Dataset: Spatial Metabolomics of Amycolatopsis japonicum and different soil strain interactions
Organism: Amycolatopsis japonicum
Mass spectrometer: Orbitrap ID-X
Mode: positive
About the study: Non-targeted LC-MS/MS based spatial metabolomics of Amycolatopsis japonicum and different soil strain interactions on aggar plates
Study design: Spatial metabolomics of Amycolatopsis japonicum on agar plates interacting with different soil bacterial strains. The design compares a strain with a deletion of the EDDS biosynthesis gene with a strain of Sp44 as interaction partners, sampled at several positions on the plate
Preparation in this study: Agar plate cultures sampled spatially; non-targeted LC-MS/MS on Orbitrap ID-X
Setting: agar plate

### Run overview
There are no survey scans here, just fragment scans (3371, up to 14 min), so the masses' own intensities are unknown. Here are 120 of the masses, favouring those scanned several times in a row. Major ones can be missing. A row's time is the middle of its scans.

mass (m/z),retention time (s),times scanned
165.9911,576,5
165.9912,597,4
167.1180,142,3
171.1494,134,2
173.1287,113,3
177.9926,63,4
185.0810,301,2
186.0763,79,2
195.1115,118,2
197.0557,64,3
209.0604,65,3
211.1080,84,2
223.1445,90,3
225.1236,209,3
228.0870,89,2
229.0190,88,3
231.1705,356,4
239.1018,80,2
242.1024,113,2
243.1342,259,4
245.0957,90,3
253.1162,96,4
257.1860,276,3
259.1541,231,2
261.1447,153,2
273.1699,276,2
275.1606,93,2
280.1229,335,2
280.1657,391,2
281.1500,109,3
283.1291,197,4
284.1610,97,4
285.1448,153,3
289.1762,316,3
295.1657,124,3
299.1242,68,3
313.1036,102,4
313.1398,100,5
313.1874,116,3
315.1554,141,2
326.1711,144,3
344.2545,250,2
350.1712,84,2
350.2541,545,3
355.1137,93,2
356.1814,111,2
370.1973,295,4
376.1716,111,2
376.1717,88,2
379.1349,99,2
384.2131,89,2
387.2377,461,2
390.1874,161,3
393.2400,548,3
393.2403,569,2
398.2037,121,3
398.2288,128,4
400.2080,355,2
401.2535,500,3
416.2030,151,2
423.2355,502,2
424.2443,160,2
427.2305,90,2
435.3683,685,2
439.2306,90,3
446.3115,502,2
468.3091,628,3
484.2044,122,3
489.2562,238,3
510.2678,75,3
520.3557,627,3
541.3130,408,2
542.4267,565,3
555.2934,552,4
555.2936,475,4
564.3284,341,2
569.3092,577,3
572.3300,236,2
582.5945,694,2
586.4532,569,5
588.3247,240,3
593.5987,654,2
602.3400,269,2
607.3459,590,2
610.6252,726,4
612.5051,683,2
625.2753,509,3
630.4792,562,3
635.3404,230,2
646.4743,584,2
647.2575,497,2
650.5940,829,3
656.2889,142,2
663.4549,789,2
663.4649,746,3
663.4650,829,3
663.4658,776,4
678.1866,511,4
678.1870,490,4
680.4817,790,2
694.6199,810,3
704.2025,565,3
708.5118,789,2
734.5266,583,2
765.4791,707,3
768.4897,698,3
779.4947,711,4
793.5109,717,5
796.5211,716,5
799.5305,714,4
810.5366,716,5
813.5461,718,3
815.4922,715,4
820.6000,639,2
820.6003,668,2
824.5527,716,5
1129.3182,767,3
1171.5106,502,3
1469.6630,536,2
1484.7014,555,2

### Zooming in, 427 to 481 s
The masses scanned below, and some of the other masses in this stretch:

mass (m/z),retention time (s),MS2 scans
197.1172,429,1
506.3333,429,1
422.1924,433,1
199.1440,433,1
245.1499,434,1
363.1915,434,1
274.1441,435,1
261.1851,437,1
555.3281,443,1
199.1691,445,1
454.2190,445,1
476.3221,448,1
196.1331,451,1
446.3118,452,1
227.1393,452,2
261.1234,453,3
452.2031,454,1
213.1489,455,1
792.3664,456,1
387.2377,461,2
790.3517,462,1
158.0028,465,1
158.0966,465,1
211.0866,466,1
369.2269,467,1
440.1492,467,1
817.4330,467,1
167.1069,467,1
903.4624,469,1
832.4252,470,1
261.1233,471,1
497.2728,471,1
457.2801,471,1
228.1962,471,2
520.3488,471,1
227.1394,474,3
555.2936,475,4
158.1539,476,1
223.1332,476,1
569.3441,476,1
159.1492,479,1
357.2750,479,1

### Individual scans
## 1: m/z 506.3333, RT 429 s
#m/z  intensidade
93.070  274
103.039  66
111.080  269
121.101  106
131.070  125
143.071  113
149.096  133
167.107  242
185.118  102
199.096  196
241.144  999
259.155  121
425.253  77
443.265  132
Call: Ion C25H48NO9+, likely [M+NH4]+ of C25H44O9; structure open. Class: Carboxylic acids and derivatives.
Peak assignments: 93.070 = C7H9+; 103.039 = C4H7O3+; 111.080 = C7H11O+; 121.101 = C9H13+; 131.070 = C6H11O3+; 143.071 = C7H11O3+; 149.096 = C10H13O+; 167.107 = C10H15O2+; 185.118 = C10H17O3+; 199.096 = C10H15O4+; 241.144 = C13H21O4+; 259.155 = C13H23O5+; 425.253 = C23H37O7+; 443.265 = C23H39O8+

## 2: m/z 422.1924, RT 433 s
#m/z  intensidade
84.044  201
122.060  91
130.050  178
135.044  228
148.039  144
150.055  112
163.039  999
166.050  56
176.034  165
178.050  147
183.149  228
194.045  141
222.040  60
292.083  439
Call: The ion is C20H28N3O7+.
Peak assignments: 84.044 = C4H6NO+; 122.060 = C7H8NO+; 130.050 = C5H8NO3+; 135.044 = C8H7O2+; 148.039 = C8H6NO2+; 150.055 = C8H8NO2+; 163.039 = C9H7O3+; 166.050 = C8H8NO3+; 176.034 = C9H6NO3+; 178.050 = C9H8NO3+; 183.149 = C10H19N2O+; 194.045 = C9H8NO4+; 222.040 = C10H8NO5+

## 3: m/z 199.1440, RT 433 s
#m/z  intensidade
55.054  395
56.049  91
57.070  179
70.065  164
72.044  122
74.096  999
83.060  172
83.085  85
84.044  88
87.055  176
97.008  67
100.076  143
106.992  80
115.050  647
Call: Tentative composition C10H19N2O2+. This spectrum alone may not be enough to confirm it.
Peak assignments: 55.054 = C4H7+ (C6H12N2O2 lost); 56.049 = C3H6N+ (C7H13NO2 lost); 57.070 = C4H9+ (C6H10N2O2 lost); 70.065 = C4H8N+ (C6H11NO2 lost); 72.044 = C3H6NO+ (C7H13NO lost); 74.096 = C4H12N+ (C6H7NO2 lost); 83.060 = C4H7N2+ (C6H12O2 lost); 83.085 = C6H11+ (C4H8N2O2 lost); 84.044 = C4H6NO+ (C6H13NO lost); 87.055 = C3H7N2O+ (C7H12O lost); 100.076 = C5H10NO+ (C5H9NO lost); 115.050 = C4H7N2O2+ (C6H12 lost)

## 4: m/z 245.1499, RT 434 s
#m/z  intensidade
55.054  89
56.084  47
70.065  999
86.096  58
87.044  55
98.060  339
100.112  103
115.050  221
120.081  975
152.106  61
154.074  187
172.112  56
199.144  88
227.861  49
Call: The ion is C11H21N2O4+. This ion alone may not settle the call.
Peak assignments: 55.054 = C4H7+ (C7H14N2O4 lost); 70.065 = C4H8N+ (C7H13NO4 lost); 86.096 = C5H12N+ (C6H9NO4 lost); 87.044 = C4H7O2+ (C7H14N2O2 lost); 98.060 = C5H8NO+ (C6H13NO3 lost); 100.112 = C6H14N+ (C5H7NO4 lost); 115.050 = C4H7N2O2+ (C7H14O2 lost); 120.081 = C8H10N+; 152.106 = C9H14NO+ (C2H7NO3 lost); 154.074 = C7H10N2O2+•; 199.144 = C10H19N2O2+ (CH2O2 lost)

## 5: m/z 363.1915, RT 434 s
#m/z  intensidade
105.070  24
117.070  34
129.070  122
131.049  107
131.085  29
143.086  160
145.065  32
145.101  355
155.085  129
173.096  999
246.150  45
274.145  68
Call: Tentative composition C19H27N2O5+.
Peak assignments: 129.070 = C10H9+; 131.049 = C9H7O+; 143.086 = C11H11+; 145.101 = C11H13+; 155.085 = C12H11+; 173.096 = C12H13O+ (C7H14N2O4 lost); 246.150 = C15H20NO2+ (C4H7NO3 lost)

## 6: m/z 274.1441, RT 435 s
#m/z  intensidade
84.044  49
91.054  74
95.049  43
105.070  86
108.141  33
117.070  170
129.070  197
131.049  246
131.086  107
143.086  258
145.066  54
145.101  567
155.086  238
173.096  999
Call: The ion is C16H20NO3+.
Peak assignments: 84.044 = C4H6NO+ (C12H14O2 lost); 91.054 = C7H7+ (C9H13NO3 lost); 95.049 = C6H7O+ (C10H13NO2 lost); 105.070 = C8H9+ (C8H11NO3 lost); 117.070 = C9H9+ (C7H11NO3 lost); 129.070 = C10H9+ (C6H11NO3 lost); 131.049 = C9H7O+ (C7H13NO2 lost); 131.086 = C10H11+ (C6H9NO3 lost); 143.086 = C11H11+ (C5H9NO3 lost); 145.066 = C10H9O+ (C6H11NO2 lost); 145.101 = C11H13+ (C5H7NO3 lost); 155.086 = C12H11+ (C4H9NO3 lost); 173.096 = C12H13O+ (C4H7NO2 lost)

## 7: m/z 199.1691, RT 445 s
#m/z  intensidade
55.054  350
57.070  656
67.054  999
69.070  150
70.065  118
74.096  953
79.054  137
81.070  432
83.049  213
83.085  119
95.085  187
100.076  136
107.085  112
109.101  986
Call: Small ions: 109.101 C8H13+, 95.085 C7H11+, 83.085 C6H11+, 83.049 C5H7O+, 81.070 C6H9+, 69.070 C5H9+, 67.054 C5H7+, 57.070 C4H9+, 55.054 C4H7+.

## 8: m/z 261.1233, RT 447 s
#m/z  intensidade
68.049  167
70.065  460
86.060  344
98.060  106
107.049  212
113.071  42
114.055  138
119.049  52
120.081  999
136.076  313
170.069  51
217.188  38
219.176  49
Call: The ion is C14H17N2O3+. Class: Carboxylic acids and derivatives.
Peak assignments: 68.049 = C4H6N+ (C10H11NO3 lost); 70.065 = C4H8N+ (C10H9NO3 lost); 86.060 = C4H8NO+ (C10H9NO2 lost); 98.060 = C5H8NO+ (C9H9NO2 lost); 107.049 = C7H7O+ (C7H10N2O2 lost); 113.071 = C5H9N2O+ (C9H8O2 lost); 114.055 = C5H8NO2+ (C9H9NO lost); 119.049 = C8H7O+ (C6H10N2O2 lost); 120.081 = C8H10N+ (C6H7NO3 lost); 136.076 = C8H10NO+ (C6H7NO2 lost)

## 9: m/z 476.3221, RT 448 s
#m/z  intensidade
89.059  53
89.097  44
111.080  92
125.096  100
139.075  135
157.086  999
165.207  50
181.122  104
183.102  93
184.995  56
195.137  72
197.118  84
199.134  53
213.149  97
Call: Candidate ion formulas, none certain: C24H46NO8+, score 0.85. Assuming C24H46NO8+: fragments: 213.149 C12H21O3+, 197.118 C11H17O3+, 195.137 C12H19O2+, 183.102 C10H15O3+, 181.122 C11H17O2+, 157.086 C8H13O3+, 139.075 C8H11O2+, 125.096 C8H13O+, 111.080 C7H11O+, 89.097 C5H13O+, 89.059 C4H9O2+.

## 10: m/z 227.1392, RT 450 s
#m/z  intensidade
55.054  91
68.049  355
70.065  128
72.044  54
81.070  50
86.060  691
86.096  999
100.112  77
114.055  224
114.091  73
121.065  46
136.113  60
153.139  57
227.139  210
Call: Level 3: C11H18N2O3 | [M+H]+ | cyclo(L-Leu-L-4-Hyp) or isomer | CC(C)CC1NC(=O)C2CC(O)CN2C1=O.
Peak assignments: 68.049 = C4H6N+ (C7H13NO3 lost); 70.065 = C4H8N+ (C7H11NO3 lost); 72.044 = C3H6NO+ (C8H13NO2 lost); 81.070 = C6H9+ (C5H10N2O3 lost); 86.060 = C4H8NO+ (C7H11NO2 lost); 86.096 = C5H12N+ (C6H7NO3 lost); 114.055 = C5H8NO2+ (C6H11NO lost); 114.091 = C6H12NO+ (C5H7NO2 lost); 136.113 = C9H14N+ (C2H5NO3 lost); 153.139 = C9H17N2+ (C2H2O3 lost); 227.139 = precursor

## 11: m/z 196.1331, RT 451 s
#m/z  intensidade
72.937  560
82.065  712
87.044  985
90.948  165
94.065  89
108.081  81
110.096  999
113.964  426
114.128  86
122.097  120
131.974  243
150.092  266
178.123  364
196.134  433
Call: The ion is C11H18NO2+.
Peak assignments: 82.065 = C5H8N+ (C6H10O2 lost); 87.044 = C4H7O2+ (C7H11N lost); 94.065 = C6H8N+ (C5H10O2 lost); 108.081 = C7H10N+ (C4H8O2 lost); 110.096 = C7H12N+ (C4H6O2 lost); 114.128 = C7H16N+ (C4H2O2 lost); 122.097 = C8H12N+ (C3H6O2 lost); 150.092 = C9H12NO+ (C2H6O lost); 178.123 = C11H16NO+ (H2O lost); 196.134 = precursor

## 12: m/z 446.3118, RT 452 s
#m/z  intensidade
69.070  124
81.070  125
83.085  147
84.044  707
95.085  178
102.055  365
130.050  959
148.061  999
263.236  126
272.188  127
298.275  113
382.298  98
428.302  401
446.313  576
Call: Ion C23H44NO7+, likely [M+H]+ of C23H43NO7; structure open.
Peak assignments: 69.070 = C5H9+; 81.070 = C6H9+; 83.085 = C6H11+; 84.044 = C4H6NO+; 95.085 = C7H11+; 102.055 = C4H8NO2+; 130.050 = C5H8NO3+; 148.061 = C5H10NO4+; 263.236 = C18H31O+ (C5H13NO6 lost); 298.275 = C18H36NO2+ (C5H8O5 lost); 428.302 = C23H42NO6+ (H2O lost); 446.313 = precursor
Ranked candidates for C23H43NO7 [M+H]+: CCCCCCCCC(O)C(O)CCCCCCCC(=O)NC(CCC(=O)O)C(=O)O (in silico), p=0.06; O=C(O)CCC(NC(=O)CC(O)CCCCCCCCCCCCCCCO)C(=O)O (in silico), p=0.05; CCCCCC(OC(=O)CCC(N)C(=O)O)C(O)CCCCCCCCCCC(=O)O, p=0.05; something else, p=0.84

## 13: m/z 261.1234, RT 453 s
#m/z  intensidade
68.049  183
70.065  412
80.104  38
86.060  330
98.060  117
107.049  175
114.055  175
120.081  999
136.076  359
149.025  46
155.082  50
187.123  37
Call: The ion is C14H17N2O3+.
Peak assignments: 68.049 = C4H6N+ (C10H11NO3 lost); 70.065 = C4H8N+ (C10H9NO3 lost); 86.060 = C4H8NO+ (C10H9NO2 lost); 98.060 = C5H8NO+ (C9H9NO2 lost); 107.049 = C7H7O+ (C7H10N2O2 lost); 114.055 = C5H8NO2+ (C9H9NO lost); 120.081 = C8H10N+ (C6H7NO3 lost); 136.076 = C8H10NO+ (C6H7NO2 lost); 155.082 = C7H11N2O2+ (C7H6O lost)

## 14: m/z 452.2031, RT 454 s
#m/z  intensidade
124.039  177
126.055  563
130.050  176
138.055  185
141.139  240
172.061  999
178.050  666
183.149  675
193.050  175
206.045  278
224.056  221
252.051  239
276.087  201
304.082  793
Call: Small ions: 141.139 C8H17N2+, 138.055 C7H8NO2+, 130.050 C5H8NO3+, 126.055 C6H8NO2+, 124.039 C6H6NO2+. Candidate ion formulas, none certain: C21H30N3O8+, score 0.40.

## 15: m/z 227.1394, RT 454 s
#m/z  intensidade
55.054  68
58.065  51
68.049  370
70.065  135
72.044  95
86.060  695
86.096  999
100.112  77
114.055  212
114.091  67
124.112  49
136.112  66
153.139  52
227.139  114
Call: Formula C11H18N2O3, ion [M+H]+. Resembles cyclo(L-Leu-L-4-Hyp) (C1C(O)CC2C(=O)NC(CC(C)C)C(=O)N12) but not peak for peak; possibly an isomer.
Peak assignments: 58.065 = C3H8N+ (C8H11NO3 lost); 68.049 = C4H6N+ (C7H13NO3 lost); 70.065 = C4H8N+ (C7H11NO3 lost); 72.044 = C3H6NO+ (C8H13NO2 lost); 86.060 = C4H8NO+ (C7H11NO2 lost); 86.096 = C5H12N+ (C6H7NO3 lost); 114.055 = C5H8NO2+ (C6H11NO lost); 114.091 = C6H12NO+ (C5H7NO2 lost); 124.112 = C8H14N+ (C3H5NO3 lost); 136.112 = C9H14N+ (C2H5NO3 lost); 153.139 = C9H17N2+ (C2H2O3 lost); 227.139 = precursor

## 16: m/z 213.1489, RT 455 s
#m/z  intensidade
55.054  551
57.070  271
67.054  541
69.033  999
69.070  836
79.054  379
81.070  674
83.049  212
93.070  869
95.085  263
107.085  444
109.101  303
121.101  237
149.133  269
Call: Level 4: C12H21O3+.
Peak assignments: 55.054 = C4H7+ (C8H14O3 lost); 57.070 = C4H9+ (C8H12O3 lost); 67.054 = C5H7+ (C7H14O3 lost); 69.033 = C4H5O+ (C8H16O2 lost); 69.070 = C5H9+ (C7H12O3 lost); 79.054 = C6H7+ (C6H14O3 lost); 81.070 = C6H9+ (C6H12O3 lost); 83.049 = C5H7O+ (C7H14O2 lost); 93.070 = C7H9+ (C5H12O3 lost); 95.085 = C7H11+ (C5H10O3 lost); 107.085 = C8H11+ (C4H10O3 lost); 109.101 = C8H13+ (C4H8O3 lost); 121.101 = C9H13+ (C3H8O3 lost); 149.133 = C11H17+ (CH2O2 + H2O lost)

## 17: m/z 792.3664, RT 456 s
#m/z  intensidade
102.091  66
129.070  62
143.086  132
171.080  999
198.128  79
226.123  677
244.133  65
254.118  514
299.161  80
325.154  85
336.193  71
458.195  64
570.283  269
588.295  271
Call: Small ions: 143.086 C11H11+, 129.070 C10H9+, 102.091 C5H12NO+.

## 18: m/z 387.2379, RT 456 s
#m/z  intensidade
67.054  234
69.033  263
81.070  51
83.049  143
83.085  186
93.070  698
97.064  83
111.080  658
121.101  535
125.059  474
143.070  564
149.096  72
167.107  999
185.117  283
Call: 2-[5-[2-[2-[5-(2-hydroxypropyl)oxolan-2-yl]propanoyloxy]propyl]oxolan-2-yl]propanoic acid, C20H34O7, [M+H]+, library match (level 2). SMILES CC(O)CC1CCC(C(C)C(=O)OC(C)CC2CCC(C(C)C(=O)O)O2)O1.
Peak assignments: 67.054 = C5H7+; 69.033 = C4H5O+; 81.070 = C6H9+; 83.049 = C5H7O+; 83.085 = C6H11+; 93.070 = C7H9+; 97.064 = C6H9O+; 111.080 = C7H11O+; 121.101 = C9H13+; 125.059 = C7H9O2+; 143.070 = C7H11O3+ (piece *C1CCC(C(C)C(=O)O)O1); 149.096 = C10H13O+; 167.107 = C10H15O2+; 185.117 = C10H17O3+

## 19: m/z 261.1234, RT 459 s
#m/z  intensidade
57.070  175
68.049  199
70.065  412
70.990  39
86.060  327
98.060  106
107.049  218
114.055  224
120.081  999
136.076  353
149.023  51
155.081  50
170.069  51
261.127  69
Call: The ion is C14H17N2O3+. Class: Carboxylic acids and derivatives.
Peak assignments: 57.070 = C4H9+; 68.049 = C4H6N+ (C10H11NO3 lost); 70.065 = C4H8N+ (C10H9NO3 lost); 86.060 = C4H8NO+ (C10H9NO2 lost); 98.060 = C5H8NO+ (C9H9NO2 lost); 107.049 = C7H7O+ (C7H10N2O2 lost); 114.055 = C5H8NO2+ (C9H9NO lost); 120.081 = C8H10N+ (C6H7NO3 lost); 136.076 = C8H10NO+ (C6H7NO2 lost); 149.023 = C8H5O3+ (C6H12N2 lost); 155.081 = C7H11N2O2+ (C7H6O lost)

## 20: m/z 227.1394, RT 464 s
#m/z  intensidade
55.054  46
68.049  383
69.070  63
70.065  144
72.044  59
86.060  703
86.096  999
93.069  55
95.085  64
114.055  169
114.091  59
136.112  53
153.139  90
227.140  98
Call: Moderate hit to cyclo(L-Leu-L-4-Hyp), C1C(O)CN2C(=O)C(CC(C)C)NC(=O)C12; C11H18N2O3 as [M+H]+. The formula is firmer than the structure. Compound class: Carboxylic acids and derivatives.
Peak assignments: 68.049 = C4H6N+ (C7H13NO3 lost); 69.070 = C5H9+ (C6H10N2O3 lost); 70.065 = C4H8N+ (C7H11NO3 lost); 72.044 = C3H6NO+ (C8H13NO2 lost); 86.060 = C4H8NO+ (C7H11NO2 lost); 86.096 = C5H12N+ (C6H7NO3 lost); 93.069 = C7H9+ (C4H10N2O3 lost); 114.055 = C5H8NO2+ (C6H11NO lost); 114.091 = C6H12NO+ (C5H7NO2 lost); 136.112 = C9H14N+ (C2H5NO3 lost); 153.139 = C9H17N2+ (C2H2O3 lost); 227.140 = precursor

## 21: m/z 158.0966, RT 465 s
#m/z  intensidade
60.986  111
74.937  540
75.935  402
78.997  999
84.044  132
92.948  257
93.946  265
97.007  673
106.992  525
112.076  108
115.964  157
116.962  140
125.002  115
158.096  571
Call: Unknown.

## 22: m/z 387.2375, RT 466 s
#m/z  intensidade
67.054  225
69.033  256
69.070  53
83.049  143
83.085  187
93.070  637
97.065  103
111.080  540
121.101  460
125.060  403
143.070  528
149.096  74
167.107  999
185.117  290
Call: Neutral formula C20H34O7 ([M+H]+); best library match 2-[5-[2-[2-[5-(2-hydroxypropyl)oxolan-2-yl]propanoyloxy]propyl]oxolan-2-yl]propanoic acid, SMILES CC(O)CC1CCC(C(C)C(=O)OC(C)CC2CCC(C(C)C(=O)O)O2)O1.
Peak assignments: 67.054 = C5H7+; 69.033 = C4H5O+; 69.070 = C5H9+; 83.049 = C5H7O+; 83.085 = C6H11+; 93.070 = C7H9+; 97.065 = C6H9O+; 111.080 = C7H11O+; 121.101 = C9H13+; 125.060 = C7H9O2+; 143.070 = C7H11O3+ (piece *C1CCC(C(C)C(=O)O)O1); 149.096 = C10H13O+; 167.107 = C10H15O2+; 185.117 = C10H17O3+

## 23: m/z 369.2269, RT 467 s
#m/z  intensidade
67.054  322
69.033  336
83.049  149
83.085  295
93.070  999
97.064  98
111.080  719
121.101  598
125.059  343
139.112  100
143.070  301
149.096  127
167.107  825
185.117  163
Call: The ion is C20H33O6+. Class: Carboxylic acids and derivatives.
Peak assignments: 67.054 = C5H7+; 69.033 = C4H5O+; 83.049 = C5H7O+; 83.085 = C6H11+; 93.070 = C7H9+; 97.064 = C6H9O+; 111.080 = C7H11O+; 121.101 = C9H13+; 125.059 = C7H9O2+; 139.112 = C9H15O+; 143.070 = C7H11O3+; 149.096 = C10H13O+; 167.107 = C10H15O2+; 185.117 = C10H17O3+ (C10H16O3 lost)

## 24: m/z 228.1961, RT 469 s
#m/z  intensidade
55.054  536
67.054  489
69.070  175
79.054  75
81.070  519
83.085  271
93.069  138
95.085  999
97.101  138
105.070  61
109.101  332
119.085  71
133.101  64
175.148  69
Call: The ion is C13H26NO2+.
Peak assignments: 55.054 = C4H7+ (C9H19NO2 lost); 67.054 = C5H7+ (C8H19NO2 lost); 69.070 = C5H9+ (C8H17NO2 lost); 79.054 = C6H7+; 81.070 = C6H9+ (C7H17NO2 lost); 83.085 = C6H11+ (C7H15NO2 lost); 93.069 = C7H9+; 95.085 = C7H11+ (C6H15NO2 lost); 97.101 = C7H13+ (C6H13NO2 lost); 105.070 = C8H9+; 109.101 = C8H13+ (C5H13NO2 lost); 119.085 = C9H11+; 133.101 = C10H13+; 175.148 = C13H19+ (2 H2O + NH3 lost)

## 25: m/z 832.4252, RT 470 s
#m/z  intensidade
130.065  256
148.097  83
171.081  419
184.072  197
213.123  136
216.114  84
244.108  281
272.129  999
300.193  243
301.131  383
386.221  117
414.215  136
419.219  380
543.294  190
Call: Small ions: 148.097 C6H14NO3+, 130.065 C9H8N+.

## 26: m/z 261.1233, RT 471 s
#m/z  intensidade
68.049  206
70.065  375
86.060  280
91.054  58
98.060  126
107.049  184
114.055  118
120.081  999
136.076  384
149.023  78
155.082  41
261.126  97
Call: Ion C14H17N2O3+, likely [M+H]+ of C14H16N2O3; structure open.
Peak assignments: 68.049 = C4H6N+ (C10H11NO3 lost); 70.065 = C4H8N+ (C10H9NO3 lost); 86.060 = C4H8NO+ (C10H9NO2 lost); 91.054 = C7H7+ (C7H10N2O3 lost); 98.060 = C5H8NO+ (C9H9NO2 lost); 107.049 = C7H7O+ (C7H10N2O2 lost); 114.055 = C5H8NO2+ (C9H9NO lost); 120.081 = C8H10N+ (C6H7NO3 lost); 136.076 = C8H10NO+ (C6H7NO2 lost); 149.023 = C8H5O3+ (C6H12N2 lost); 155.082 = C7H11N2O2+ (C7H6O lost)

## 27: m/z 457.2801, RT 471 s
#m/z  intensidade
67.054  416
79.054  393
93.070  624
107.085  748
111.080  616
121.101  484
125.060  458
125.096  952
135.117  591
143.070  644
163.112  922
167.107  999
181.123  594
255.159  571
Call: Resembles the [M+H]+ spectrum of Bonactin (CCC(O)CC1CCC(C(C)C(=O)OC(C)CC2CCC(C(C)C(=O)O)O2)O1, m/z 401.2534); the precursor differs by +C3H4O. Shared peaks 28, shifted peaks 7. So [M+H]+ of C24H40O8. The formula is firmer than the structure.
Peak assignments: 67.054 = C5H7+; 79.054 = C6H7+; 93.070 = C7H9+; 107.085 = C8H11+; 111.080 = C7H11O+; 121.101 = C9H13+; 125.060 = C7H9O2+; 125.096 = C8H13O+; 135.117 = C10H15+; 143.070 = C7H11O3+; 163.112 = C11H15O+; 167.107 = C10H15O2+; 181.123 = C11H17O2+; 255.159 = C14H23O4+

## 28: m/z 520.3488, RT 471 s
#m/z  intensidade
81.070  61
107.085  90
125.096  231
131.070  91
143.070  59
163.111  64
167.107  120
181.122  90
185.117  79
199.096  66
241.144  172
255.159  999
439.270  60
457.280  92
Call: Ion C26H50NO9+, likely [M+NH4]+ of C26H46O9; structure open.
Peak assignments: 81.070 = C6H9+; 107.085 = C8H11+; 125.096 = C8H13O+; 131.070 = C6H11O3+; 143.070 = C7H11O3+; 163.111 = C11H15O+; 167.107 = C10H15O2+; 181.122 = C11H17O2+; 185.117 = C10H17O3+; 199.096 = C10H15O4+; 241.144 = C13H21O4+; 255.159 = C14H23O4+; 439.270 = C24H39O7+; 457.280 = C24H41O8+

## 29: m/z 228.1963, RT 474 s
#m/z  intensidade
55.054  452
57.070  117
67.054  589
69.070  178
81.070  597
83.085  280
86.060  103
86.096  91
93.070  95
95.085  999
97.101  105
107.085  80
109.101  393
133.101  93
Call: The ion is C13H26NO2+.
Peak assignments: 55.054 = C4H7+ (C9H19NO2 lost); 57.070 = C4H9+ (C9H17NO2 lost); 67.054 = C5H7+ (C8H19NO2 lost); 69.070 = C5H9+ (C8H17NO2 lost); 81.070 = C6H9+ (C7H17NO2 lost); 83.085 = C6H11+ (C7H15NO2 lost); 86.060 = C4H8NO+ (C9H18O lost); 86.096 = C5H12N+ (C8H14O2 lost); 93.070 = C7H9+; 95.085 = C7H11+ (C6H15NO2 lost); 97.101 = C7H13+ (C6H13NO2 lost); 107.085 = C8H11+; 109.101 = C8H13+ (C5H13NO2 lost); 133.101 = C10H13+
Ranked candidates for C13H25NO2 [M+H]+: 13-aminotridec-8-enoic acid, NCCCCC=CCCCCCCC(=O)O, p=0.23; 12-oxotridecanamide, CC(=O)CCCCCCCCCCC(N)=O, p=0.17; something else, p=0.60

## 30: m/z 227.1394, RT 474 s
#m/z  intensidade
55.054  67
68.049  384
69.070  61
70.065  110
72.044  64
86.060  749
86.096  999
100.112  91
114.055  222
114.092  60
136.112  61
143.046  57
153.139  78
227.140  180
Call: [M+H]+ of C11H18N2O3. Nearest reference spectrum cyclo(L-Leu-L-4-Hyp), CC(C)CC1NC(=O)C2CC(O)CN2C1=O; the fit is partial, so an isomer is as likely.
Peak assignments: 68.049 = C4H6N+ (C7H13NO3 lost); 69.070 = C5H9+ (C6H10N2O3 lost); 70.065 = C4H8N+ (C7H11NO3 lost); 72.044 = C3H6NO+ (C8H13NO2 lost); 86.060 = C4H8NO+ (C7H11NO2 lost); 86.096 = C5H12N+ (C6H7NO3 lost); 114.055 = C5H8NO2+ (C6H11NO lost); 114.092 = C6H12NO+ (C5H7NO2 lost); 136.112 = C9H14N+ (C2H5NO3 lost); 153.139 = C9H17N2+ (C2H2O3 lost); 227.140 = precursor

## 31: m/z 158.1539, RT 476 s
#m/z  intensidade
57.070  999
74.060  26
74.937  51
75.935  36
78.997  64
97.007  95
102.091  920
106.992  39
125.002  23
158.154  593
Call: Ion C9H20NO+, likely [M+H]+ of C9H19NO; structure open.
Peak assignments: 57.070 = C4H9+ (C5H11NO lost); 102.091 = C5H12NO+ (C4H8 lost); 158.154 = precursor

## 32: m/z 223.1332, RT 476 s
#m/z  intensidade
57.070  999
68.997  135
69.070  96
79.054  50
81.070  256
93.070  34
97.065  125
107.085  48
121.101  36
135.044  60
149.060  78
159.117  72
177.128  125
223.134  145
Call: The ion is C13H19O3+.
Peak assignments: 57.070 = C4H9+ (C9H10O3 lost); 68.997 = C3HO2+ (C10H18O lost); 69.070 = C5H9+ (C8H10O3 lost); 79.054 = C6H7+ (C7H12O3 lost); 81.070 = C6H9+ (C7H10O3 lost); 97.065 = C6H9O+ (C7H10O2 lost); 107.085 = C8H11+ (C5H8O3 lost); 135.044 = C8H7O2+ (C5H12O lost); 149.060 = C9H9O2+ (C4H10O lost); 159.117 = C12H15+ (CH2O2 + H2O lost); 177.128 = C12H17O+ (CH2O2 lost); 223.134 = precursor

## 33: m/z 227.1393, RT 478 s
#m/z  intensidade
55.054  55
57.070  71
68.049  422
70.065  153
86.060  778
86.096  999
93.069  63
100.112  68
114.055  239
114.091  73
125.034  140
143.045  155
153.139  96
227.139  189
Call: Tentative: cyclo(L-Leu-L-4-Hyp) (C11H18N2O3, [M+H]+), CC(C)CC1NC(=O)C2CC(O)CN2C1=O, or a close isomer.
Peak assignments: 68.049 = C4H6N+ (C7H13NO3 lost); 70.065 = C4H8N+ (C7H11NO3 lost); 86.060 = C4H8NO+ (C7H11NO2 lost); 86.096 = C5H12N+ (C6H7NO3 lost); 93.069 = C7H9+ (C4H10N2O3 lost); 114.055 = C5H8NO2+ (C6H11NO lost); 114.091 = C6H12NO+ (C5H7NO2 lost); 153.139 = C9H17N2+ (C2H2O3 lost); 227.139 = precursor

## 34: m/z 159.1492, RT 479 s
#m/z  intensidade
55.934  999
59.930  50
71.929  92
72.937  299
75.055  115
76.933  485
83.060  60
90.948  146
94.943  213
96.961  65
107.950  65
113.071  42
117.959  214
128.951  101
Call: Ion C8H19N2O+, likely [M+H]+ of C8H18N2O; structure open. Much of the strong signal is not assigned to this ion.

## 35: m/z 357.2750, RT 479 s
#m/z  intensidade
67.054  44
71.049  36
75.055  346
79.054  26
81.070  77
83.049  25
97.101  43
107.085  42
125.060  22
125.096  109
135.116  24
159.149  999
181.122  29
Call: Tentative composition C19H37N2O4+.
Peak assignments: 67.054 = C5H7+; 75.055 = C2H7N2O+; 81.070 = C6H9+; 97.101 = C7H13+; 107.085 = C8H11+; 125.096 = C8H13O+; 159.149 = C8H19N2O+ (C11H18O3 lost)

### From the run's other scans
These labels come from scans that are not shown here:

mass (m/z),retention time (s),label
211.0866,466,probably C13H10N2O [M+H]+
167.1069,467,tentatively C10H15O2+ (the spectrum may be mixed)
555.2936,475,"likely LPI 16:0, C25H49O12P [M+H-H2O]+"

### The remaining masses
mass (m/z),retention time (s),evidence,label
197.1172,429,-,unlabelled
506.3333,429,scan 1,probably C25H44O9 [M+NH4]+
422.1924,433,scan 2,C20H28N3O7+
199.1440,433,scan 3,tentatively C10H19N2O2+
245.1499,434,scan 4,probably C11H21N2O4+
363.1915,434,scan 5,tentatively C19H27N2O5+
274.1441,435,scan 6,C16H20NO3+
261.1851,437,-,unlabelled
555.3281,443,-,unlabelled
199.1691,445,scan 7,unlabelled
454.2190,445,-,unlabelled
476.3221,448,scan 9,unlabelled
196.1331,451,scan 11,C11H18NO2+
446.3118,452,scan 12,probably C23H43NO7 [M+H]+
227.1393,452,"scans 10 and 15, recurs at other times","tentatively cyclo(L-Leu-L-4-Hyp) or an isomer, C11H18N2O3 [M+H]+ (perhaps background, or a peak's tail)"
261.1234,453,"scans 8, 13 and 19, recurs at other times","C14H17N2O3+ (perhaps background, or a peak's tail)"
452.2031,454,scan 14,unlabelled
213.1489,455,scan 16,C12H21O3+
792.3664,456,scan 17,unlabelled
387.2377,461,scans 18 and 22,"putatively 2-[5-[2-[2-[5-(2-hydroxypropyl)oxolan-2-yl]propanoyloxy]propyl]oxolan-2-yl]propanoic acid, C20H34O7 [M+H]+"
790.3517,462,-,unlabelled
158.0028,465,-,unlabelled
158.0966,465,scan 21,unlabelled
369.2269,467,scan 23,C20H33O6+
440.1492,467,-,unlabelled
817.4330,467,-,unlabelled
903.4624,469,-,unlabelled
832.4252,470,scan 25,unlabelled
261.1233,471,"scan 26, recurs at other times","probably C14H16N2O3 [M+H]+ (perhaps background, or a peak's tail)"
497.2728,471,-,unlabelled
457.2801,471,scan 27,probably C24H40O8 [M+H]+
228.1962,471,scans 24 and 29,C13H26NO2+
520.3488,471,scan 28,probably C26H46O9 [M+NH4]+
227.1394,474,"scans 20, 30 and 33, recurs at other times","tentatively cyclo(L-Leu-L-4-Hyp) or an isomer, C11H18N2O3 [M+H]+ (perhaps background, or a peak's tail)"
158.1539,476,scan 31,probably C9H19NO [M+H]+
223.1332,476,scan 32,C13H19O3+
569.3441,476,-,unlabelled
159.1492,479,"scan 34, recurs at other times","probably C8H18N2O [M+H]+ (the spectrum may be mixed) (perhaps background, or a peak's tail)"
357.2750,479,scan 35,tentatively C19H37N2O4+